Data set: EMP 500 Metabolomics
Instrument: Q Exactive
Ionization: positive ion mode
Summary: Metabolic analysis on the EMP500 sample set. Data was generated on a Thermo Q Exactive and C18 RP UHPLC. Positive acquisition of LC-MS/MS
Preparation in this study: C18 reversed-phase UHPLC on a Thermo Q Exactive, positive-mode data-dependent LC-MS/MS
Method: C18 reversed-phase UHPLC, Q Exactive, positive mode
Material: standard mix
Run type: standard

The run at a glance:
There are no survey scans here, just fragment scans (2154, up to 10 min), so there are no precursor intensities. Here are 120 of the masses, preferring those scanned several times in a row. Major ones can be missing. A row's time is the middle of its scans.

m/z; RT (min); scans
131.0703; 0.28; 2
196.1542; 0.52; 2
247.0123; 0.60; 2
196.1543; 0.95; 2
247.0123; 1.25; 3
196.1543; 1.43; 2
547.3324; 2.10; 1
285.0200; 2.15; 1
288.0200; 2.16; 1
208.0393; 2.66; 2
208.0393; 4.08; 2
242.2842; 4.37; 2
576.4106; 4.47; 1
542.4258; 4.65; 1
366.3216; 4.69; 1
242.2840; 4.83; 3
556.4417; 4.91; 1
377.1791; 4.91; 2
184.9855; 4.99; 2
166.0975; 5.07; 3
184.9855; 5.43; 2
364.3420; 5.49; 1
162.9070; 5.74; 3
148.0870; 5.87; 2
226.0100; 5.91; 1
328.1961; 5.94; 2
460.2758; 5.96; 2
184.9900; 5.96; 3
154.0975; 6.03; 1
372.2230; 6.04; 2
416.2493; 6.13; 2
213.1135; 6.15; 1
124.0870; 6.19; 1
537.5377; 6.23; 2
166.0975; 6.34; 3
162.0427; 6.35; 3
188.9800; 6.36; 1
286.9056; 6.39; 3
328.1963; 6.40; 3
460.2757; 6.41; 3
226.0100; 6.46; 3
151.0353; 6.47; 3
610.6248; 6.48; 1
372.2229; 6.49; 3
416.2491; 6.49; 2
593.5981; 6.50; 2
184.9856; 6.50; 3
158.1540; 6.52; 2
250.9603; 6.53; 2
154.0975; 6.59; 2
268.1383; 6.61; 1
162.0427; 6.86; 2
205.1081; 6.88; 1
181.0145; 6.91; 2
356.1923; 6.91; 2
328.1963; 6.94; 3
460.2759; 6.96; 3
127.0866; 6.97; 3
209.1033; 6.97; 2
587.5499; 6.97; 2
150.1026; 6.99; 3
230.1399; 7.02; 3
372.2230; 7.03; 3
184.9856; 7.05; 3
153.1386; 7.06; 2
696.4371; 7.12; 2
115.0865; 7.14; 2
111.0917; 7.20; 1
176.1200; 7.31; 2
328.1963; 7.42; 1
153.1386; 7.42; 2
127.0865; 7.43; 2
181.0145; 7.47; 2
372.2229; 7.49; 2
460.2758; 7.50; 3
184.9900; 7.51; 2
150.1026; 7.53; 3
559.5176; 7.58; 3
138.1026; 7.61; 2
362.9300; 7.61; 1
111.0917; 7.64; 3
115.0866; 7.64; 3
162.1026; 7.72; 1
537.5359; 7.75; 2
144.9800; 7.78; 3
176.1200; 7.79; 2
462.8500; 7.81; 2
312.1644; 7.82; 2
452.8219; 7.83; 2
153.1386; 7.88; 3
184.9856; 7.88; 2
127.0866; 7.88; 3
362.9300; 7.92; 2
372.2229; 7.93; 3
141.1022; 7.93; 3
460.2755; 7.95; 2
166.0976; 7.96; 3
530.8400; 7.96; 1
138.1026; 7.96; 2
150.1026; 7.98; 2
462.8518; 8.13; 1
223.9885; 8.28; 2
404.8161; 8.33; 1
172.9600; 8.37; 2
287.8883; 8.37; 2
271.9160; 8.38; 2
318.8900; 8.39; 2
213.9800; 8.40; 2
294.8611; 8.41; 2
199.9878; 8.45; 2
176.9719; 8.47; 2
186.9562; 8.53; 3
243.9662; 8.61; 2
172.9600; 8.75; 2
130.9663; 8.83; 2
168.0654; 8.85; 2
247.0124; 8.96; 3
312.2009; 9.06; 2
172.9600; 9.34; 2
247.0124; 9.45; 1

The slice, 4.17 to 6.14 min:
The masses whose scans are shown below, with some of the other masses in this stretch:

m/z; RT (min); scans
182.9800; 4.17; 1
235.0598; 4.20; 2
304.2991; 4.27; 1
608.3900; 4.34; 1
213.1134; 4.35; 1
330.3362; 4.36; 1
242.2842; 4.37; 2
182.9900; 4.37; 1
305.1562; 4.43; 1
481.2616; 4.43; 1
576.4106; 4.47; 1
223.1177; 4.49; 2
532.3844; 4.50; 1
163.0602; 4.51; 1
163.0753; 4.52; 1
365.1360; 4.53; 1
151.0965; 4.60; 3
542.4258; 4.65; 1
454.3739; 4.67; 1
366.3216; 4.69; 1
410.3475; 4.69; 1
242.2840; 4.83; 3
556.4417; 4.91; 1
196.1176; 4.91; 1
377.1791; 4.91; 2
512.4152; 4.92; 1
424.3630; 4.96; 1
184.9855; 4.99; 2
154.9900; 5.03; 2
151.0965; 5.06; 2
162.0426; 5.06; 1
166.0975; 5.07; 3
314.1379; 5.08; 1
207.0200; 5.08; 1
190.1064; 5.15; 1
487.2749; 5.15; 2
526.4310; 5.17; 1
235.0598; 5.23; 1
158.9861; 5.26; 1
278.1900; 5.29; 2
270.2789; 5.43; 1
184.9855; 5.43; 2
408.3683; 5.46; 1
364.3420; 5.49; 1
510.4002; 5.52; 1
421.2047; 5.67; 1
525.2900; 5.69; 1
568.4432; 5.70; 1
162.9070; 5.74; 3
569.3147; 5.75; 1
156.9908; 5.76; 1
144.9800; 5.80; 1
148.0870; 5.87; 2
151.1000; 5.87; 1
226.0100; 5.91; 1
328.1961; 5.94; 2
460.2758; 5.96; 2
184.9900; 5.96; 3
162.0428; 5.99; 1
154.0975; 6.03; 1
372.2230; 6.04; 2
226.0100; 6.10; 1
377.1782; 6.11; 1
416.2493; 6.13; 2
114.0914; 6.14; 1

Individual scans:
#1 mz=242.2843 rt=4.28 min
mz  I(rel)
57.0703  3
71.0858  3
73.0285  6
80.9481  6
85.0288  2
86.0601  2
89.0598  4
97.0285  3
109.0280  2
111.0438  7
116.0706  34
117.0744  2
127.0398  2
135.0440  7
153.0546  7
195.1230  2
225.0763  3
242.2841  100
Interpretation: The ion is C16H36N+.

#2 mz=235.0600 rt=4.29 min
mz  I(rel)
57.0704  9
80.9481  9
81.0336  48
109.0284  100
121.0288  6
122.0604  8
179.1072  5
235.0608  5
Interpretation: [M+H]+ of C12H10O5; a weak lead is Cirsiumaldehyde, O=Cc1ccc(COCc2ccc(C=O)o2)o1 or something close to it. (p = 0.58).
Chance of each structure for C12H10O5 [M+H]+:
  Cirsiumaldehyde, O=Cc1ccc(COCc2ccc(C=O)o2)o1 (28%)
  something else (72%)
Assigned peaks:
  81.0336: C5H5O+ loss of C7H6O4
  109.0284: C6H5O2+ loss of C6H6O3
  121.0288: C7H5O2+ loss of C5H6O3
  235.0608: precursor

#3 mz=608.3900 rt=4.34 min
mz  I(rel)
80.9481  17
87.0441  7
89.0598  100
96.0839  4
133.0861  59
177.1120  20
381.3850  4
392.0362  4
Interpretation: Formula candidates: C32H54N3O8+ 0.09. Fragments with one fitting formula: 89.0598 C4H9O2+, 87.0441 C4H7O2+.

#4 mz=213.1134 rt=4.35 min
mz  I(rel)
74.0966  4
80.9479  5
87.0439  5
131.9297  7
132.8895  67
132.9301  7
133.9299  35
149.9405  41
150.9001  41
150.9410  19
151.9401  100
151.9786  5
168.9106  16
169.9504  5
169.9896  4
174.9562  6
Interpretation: Likely inorganic or metal-containing ion. (p = 0.80)

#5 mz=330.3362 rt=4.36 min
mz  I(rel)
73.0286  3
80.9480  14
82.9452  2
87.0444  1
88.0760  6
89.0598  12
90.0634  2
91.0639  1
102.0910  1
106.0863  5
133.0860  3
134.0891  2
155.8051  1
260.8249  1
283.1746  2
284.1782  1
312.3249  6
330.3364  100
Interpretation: The ion is C20H44NO2+. (p = 0.96).
Assigned peaks:
  73.0286: C3H5O2+
  87.0444: C4H7O2+
  312.3249: C20H42NO+ loss of H2O
  330.3364: precursor

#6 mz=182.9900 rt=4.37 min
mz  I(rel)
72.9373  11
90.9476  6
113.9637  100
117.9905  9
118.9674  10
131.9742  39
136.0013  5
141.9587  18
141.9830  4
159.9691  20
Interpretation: Likely inorganic or metal-containing ion. (p = 0.80)

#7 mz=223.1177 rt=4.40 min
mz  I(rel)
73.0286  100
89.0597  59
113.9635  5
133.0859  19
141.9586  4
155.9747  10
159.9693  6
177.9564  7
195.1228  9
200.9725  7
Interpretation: Tentatively 2-[2-[2-(2-hydroxyethoxy)ethoxy]ethoxy]ethyl formate, O=COCCOCCOCCOCCO (C9H18O6, [M+H]+). (p = 0.50). Class: Carboxylic acids and derivatives.
Chance of each structure for C9H18O6 [M+H]+:
  2-[2-[2-(2-hydroxyethoxy)ethoxy]ethoxy]ethyl formate, O=COCCOCCOCCOCCO (50%)
  something else (50%)
Assigned peaks:
  73.0286: C3H5O2+ loss of C6H14O4
  89.0597: C4H9O2+ loss of C5H10O4
  195.1228: C8H19O5+ loss of CO

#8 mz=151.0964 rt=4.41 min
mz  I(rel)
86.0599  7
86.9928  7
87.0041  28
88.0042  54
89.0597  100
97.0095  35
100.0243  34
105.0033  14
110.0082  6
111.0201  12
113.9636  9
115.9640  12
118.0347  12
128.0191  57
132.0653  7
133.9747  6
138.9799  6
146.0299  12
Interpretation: Tentatively Triethylene glycol, OCCOCCOCCO (C6H14O4, [M+H]+). Much of the strong signal is not assigned to this ion.

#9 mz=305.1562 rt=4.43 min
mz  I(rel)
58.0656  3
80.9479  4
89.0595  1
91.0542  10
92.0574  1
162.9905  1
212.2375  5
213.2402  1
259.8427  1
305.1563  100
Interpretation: The ion is C12H26NaO7+. Another ion of the same compound would help confirm this.

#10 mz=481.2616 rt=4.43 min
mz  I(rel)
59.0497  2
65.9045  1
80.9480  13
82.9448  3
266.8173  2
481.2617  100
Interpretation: The ion is C20H42NaO11+. Another ion of the same compound would help confirm this.

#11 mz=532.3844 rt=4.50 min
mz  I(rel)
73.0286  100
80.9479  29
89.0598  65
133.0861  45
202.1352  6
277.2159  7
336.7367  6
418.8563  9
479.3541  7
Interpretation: Tentatively CC(C)(C)CC(C)(C)c1ccc(OCCOCCOCCOCCOCCOCCOCCO)cc1 (C28H50O8, [M+NH4]+). (p = 0.53).
Chance of each structure for C28H50O8 [M+NH4]+:
  CC(C)(C)CC(C)(C)c1ccc(OCCOCCOCCOCCOCCOCCOCCO)cc1 (53%)
  CCCCCCCCc1ccc(OCCOCCOCCOCCOCCOCCOCCO)cc1 (3%)
  something else (44%)
Assigned peaks:
  73.0286: C3H5O2+
  277.2159: C18H29O2+

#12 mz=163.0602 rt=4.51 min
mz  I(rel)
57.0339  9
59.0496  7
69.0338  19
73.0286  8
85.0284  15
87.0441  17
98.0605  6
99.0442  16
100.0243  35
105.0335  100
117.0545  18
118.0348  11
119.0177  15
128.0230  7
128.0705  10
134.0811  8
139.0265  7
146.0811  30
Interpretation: Tentative composition C6H11O5+. Much of the strong signal is not assigned to this ion.

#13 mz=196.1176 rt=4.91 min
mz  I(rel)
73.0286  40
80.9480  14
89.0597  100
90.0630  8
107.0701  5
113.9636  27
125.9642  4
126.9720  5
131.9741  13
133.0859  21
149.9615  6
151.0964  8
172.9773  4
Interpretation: [M+NH4]+ of C7H14O5; a weak lead is 2-[2-(2-hydroxyethoxy)ethoxy]ethyl formate, O=COCCOCCOCCO or something close to it. (p = 0.51).
Chance of each structure for C7H14O5 [M+NH4]+:
  2-[2-(2-hydroxyethoxy)ethoxy]ethyl formate, O=COCCOCCOCCO (25%)
  something else (75%)
Assigned peaks:
  73.0286: C3H5O2+
  89.0597: C4H9O2+ loss of C3H9NO3
  107.0701: C4H11O3+ loss of C3H7NO2
  151.0964: C6H15O4+ loss of CH3NO

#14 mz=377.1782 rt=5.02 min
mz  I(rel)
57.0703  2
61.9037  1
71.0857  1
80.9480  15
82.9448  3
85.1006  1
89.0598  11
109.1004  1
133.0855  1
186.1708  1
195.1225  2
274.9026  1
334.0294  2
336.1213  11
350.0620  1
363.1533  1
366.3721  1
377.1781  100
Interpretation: The ion is C15H30NaO9+. Another ion of the same compound would help confirm this.

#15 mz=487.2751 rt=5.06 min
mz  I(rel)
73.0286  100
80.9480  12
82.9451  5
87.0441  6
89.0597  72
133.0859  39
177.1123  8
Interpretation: Tentative composition C21H43O12+. (p = 0.54).
Chance of each structure for C21H42O12 [M+H]+:
  O=COCCOCCOCCOCCOCCOCCOCCOCCOCCOCCO (in silico) (14%)
  something else (86%)
Assigned peaks:
  73.0286: C3H5O2+
  87.0441: C4H7O2+
  89.0597: C4H9O2+
  177.1123: C8H17O4+

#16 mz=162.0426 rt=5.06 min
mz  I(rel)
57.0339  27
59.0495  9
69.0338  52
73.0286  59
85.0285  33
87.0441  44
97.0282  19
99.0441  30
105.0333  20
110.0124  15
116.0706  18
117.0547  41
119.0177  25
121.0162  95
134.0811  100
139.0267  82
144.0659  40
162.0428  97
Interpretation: Fragments with one fitting formula: 87.0441 C4H7O2+, 85.0285 C4H5O2+, 69.0338 C4H5O+, 59.0495 C3H7O+, 57.0339 C3H5O+.

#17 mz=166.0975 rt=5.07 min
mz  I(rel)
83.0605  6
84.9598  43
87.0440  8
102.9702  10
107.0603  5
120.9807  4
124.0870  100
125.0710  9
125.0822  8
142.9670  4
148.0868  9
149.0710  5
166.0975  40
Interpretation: Tentative composition C8H12N3O+. (p = 0.68).
Chance of each structure for C8H11N3O [M+H]+:
  N-(4,6-dimethylpyrimidin-2-yl)acetamide, CC(=O)Nc1nc(C)cc(C)n1 (4%)
  1-(4,6-dimethyl-1,3,5-triazin-2-yl)propan-2-one, CC(=O)Cc1nc(C)nc(C)n1 (3%)
  N-(2,6-dimethylpyrimidin-4-yl)acetamide, CC(=O)Nc1cc(C)nc(C)n1 (in silico) (3%)
  something else (90%)
Assigned peaks:
  83.0605: C4H7N2+ loss of C4H5NO
  107.0603: C6H7N2+ loss of C2H5NO
  124.0870: C6H10N3+ loss of C2H2O
  125.0710: C6H9N2O+ loss of C2H3N
  148.0868: C8H10N3+ loss of H2O
  149.0710: C8H9N2O+ loss of NH3
  166.0975: precursor

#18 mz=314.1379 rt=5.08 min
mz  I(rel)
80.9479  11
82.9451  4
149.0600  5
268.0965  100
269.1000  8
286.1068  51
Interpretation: Tentatively Coumarin 314, CCOC(=O)c1cc2cc3c4c(c2oc1=O)CCCN4CCC3 (C18H19NO4, [M+H]+). (p = 0.54).
Chance of each structure for C18H19NO4 [M+H]+:
  Coumarin 314, CCOC(=O)c1cc2cc3c4c(c2oc1=O)CCCN4CCC3 (54%)
  something else (46%)
Assigned peaks:
  149.0600: C9H9O2+ loss of C9H11NO2
  268.0965: C16H14NO3+ loss of C2H6O
  286.1068: C16H16NO4+ loss of C2H4

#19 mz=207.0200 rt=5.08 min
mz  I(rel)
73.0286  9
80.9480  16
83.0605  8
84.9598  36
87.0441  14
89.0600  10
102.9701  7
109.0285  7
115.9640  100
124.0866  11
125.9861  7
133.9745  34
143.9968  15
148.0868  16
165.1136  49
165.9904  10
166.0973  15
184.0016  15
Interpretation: Likely inorganic or metal-containing ion. This scan alone may not settle the call. (p = 0.78)

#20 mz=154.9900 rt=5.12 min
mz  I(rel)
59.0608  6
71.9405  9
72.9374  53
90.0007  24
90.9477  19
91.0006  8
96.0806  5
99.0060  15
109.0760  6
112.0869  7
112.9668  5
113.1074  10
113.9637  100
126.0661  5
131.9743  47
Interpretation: Reads as iron adduct ion (FeC4H7N2O+). (p = 0.93)

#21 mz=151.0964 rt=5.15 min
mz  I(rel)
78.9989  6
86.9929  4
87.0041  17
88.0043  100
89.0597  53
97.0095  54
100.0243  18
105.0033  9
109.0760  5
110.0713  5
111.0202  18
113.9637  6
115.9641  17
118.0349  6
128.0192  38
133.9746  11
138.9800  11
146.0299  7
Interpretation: The ion is C6H15O4+. Much of the strong signal is not assigned to this ion.

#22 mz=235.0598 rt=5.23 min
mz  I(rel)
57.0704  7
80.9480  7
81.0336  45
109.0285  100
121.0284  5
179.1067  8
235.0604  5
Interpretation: [M+H]+ of C12H10O5; a weak lead is Cirsiumaldehyde, O=Cc1ccc(COCc2ccc(C=O)o2)o1 or something close to it. (p = 0.58).
Chance of each structure for C12H10O5 [M+H]+:
  Cirsiumaldehyde, O=Cc1ccc(COCc2ccc(C=O)o2)o1 (28%)
  something else (72%)
Assigned peaks:
  81.0336: C5H5O+ loss of C7H6O4
  109.0285: C6H5O2+ loss of C6H6O3
  121.0284: C7H5O2+ loss of C5H6O3
  235.0604: precursor

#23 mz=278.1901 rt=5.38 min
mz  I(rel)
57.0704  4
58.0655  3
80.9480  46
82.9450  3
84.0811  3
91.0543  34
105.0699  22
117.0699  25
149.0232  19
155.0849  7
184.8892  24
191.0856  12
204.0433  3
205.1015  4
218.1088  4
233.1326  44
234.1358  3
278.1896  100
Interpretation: The ion is C20H24N+. (p = 1.00).
Assigned peaks:
  57.0704: C4H9+
  58.0655: C3H8N+
  84.0811: C5H10N+ loss of C15H14
  91.0543: C7H7+ loss of C13H17N
  105.0699: C8H9+ loss of C12H15N
  117.0699: C9H9+ loss of C11H15N
  155.0849: C12H11+ loss of C8H13N
  191.0856: C15H11+ loss of C5H13N
  205.1015: C16H13+ loss of C4H11N
  233.1326: C18H17+ loss of C2H7N
  278.1896: precursor

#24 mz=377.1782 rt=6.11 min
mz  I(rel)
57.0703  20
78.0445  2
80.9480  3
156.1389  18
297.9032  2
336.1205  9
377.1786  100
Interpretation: The ion is C15H30NaO9+. Another ion of the same compound would help confirm this.

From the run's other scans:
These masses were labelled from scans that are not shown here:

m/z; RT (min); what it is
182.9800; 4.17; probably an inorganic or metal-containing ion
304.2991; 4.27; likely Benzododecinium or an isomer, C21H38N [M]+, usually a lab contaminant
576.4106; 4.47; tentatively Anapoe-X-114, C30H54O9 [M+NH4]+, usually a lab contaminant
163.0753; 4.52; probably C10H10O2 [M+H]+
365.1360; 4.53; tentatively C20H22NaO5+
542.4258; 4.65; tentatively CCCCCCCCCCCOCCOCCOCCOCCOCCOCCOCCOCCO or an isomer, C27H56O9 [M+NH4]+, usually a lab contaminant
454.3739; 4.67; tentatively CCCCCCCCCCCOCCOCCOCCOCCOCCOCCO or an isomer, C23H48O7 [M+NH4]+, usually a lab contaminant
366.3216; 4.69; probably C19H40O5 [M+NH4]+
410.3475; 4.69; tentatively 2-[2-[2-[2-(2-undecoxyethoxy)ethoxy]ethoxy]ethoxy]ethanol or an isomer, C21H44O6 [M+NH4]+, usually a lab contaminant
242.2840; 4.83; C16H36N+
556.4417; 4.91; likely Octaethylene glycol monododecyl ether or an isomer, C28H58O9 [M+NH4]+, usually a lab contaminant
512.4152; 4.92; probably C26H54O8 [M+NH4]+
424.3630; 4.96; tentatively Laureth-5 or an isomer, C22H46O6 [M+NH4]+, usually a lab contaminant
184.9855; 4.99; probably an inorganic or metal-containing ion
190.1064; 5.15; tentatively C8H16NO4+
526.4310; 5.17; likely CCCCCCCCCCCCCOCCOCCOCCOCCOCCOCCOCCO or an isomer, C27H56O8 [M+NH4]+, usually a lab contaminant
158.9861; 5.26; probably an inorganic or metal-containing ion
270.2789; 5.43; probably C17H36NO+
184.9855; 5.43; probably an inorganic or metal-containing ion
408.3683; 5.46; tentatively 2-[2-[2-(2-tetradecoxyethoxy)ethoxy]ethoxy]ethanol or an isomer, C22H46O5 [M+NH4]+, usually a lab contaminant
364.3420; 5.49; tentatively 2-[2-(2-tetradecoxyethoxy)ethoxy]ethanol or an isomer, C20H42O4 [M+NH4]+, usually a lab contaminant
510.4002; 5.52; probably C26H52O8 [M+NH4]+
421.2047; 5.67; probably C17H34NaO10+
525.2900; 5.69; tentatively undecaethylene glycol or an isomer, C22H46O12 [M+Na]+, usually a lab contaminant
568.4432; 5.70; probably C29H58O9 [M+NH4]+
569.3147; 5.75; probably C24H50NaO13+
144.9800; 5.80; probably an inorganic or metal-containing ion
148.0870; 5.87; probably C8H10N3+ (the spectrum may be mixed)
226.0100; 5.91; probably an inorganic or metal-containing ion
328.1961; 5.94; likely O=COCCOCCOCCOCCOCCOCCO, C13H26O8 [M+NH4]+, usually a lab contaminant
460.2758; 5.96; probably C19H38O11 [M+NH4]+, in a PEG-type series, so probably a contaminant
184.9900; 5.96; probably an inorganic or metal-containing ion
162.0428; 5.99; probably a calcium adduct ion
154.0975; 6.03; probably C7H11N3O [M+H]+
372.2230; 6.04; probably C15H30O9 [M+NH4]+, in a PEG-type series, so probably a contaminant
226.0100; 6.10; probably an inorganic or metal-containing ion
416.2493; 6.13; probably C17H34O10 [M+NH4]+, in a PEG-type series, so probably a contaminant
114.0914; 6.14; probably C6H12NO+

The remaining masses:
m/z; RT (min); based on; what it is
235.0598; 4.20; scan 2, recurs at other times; tentatively Cirsiumaldehyde or an isomer, C12H10O5 [M+H]+ (perhaps background, or a peak's tail)
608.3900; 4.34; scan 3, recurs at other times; no label (perhaps background, or a peak's tail)
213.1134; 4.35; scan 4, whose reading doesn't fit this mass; no label
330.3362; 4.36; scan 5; C20H44NO2+
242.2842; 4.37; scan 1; probably C16H36N+
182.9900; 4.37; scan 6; probably an inorganic or metal-containing ion
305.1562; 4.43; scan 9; probably C12H26NaO7+
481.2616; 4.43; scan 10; probably C20H42NaO11+
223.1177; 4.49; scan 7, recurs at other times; tentatively 2-[2-[2-(2-hydroxyethoxy)ethoxy]ethoxy]ethyl formate, C9H18O6 [M+H]+, usually a lab contaminant (perhaps background, or a peak's tail)
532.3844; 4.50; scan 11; tentatively CC(C)(C)CC(C)(C)c1ccc(OCCOCCOCCOCCOCCOCCOCCO)cc1, C28H50O8 [M+NH4]+, usually a lab contaminant
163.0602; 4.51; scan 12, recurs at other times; tentatively C6H11O5+ (the spectrum may be mixed) (perhaps background, or a peak's tail)
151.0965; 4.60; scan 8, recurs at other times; tentatively Triethylene glycol, C6H14O4 [M+H]+ (the spectrum may be mixed), usually a lab contaminant (perhaps background, or a peak's tail)
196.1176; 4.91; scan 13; tentatively 2-[2-(2-hydroxyethoxy)ethoxy]ethyl formate or an isomer, C7H14O5 [M+NH4]+, usually a lab contaminant
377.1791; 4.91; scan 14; probably C15H30NaO9+
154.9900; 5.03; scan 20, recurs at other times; probably an iron adduct ion (perhaps background, or a peak's tail)
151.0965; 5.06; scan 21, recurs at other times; probably C6H15O4+ (the spectrum may be mixed) (perhaps background, or a peak's tail)
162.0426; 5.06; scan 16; no label
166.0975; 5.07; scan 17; tentatively C8H12N3O+
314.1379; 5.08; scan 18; tentatively Coumarin 314, C18H19NO4 [M+H]+, usually a lab contaminant
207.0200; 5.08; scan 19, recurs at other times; probably an inorganic or metal-containing ion (perhaps background, or a peak's tail)
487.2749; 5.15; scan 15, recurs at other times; tentatively C21H43O12+ (perhaps background, or a peak's tail)
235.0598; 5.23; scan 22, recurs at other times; tentatively Cirsiumaldehyde or an isomer, C12H10O5 [M+H]+ (perhaps background, or a peak's tail)
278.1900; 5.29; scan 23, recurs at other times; C20H24N+ (perhaps background, or a peak's tail)
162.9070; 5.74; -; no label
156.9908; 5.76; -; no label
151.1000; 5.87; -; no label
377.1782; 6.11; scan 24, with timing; probably [M+Na]+ of the molecule that gives 372.2230 (C15H30O9), in a PEG-type series, so probably a contaminant

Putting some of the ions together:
- At 6.04 min, 2 masses probably come from one molecule, C15H30O9, in a PEG-type series, so probably a contaminant: 372.2230 [M+NH4]+ and 377.1782 [M+Na]+.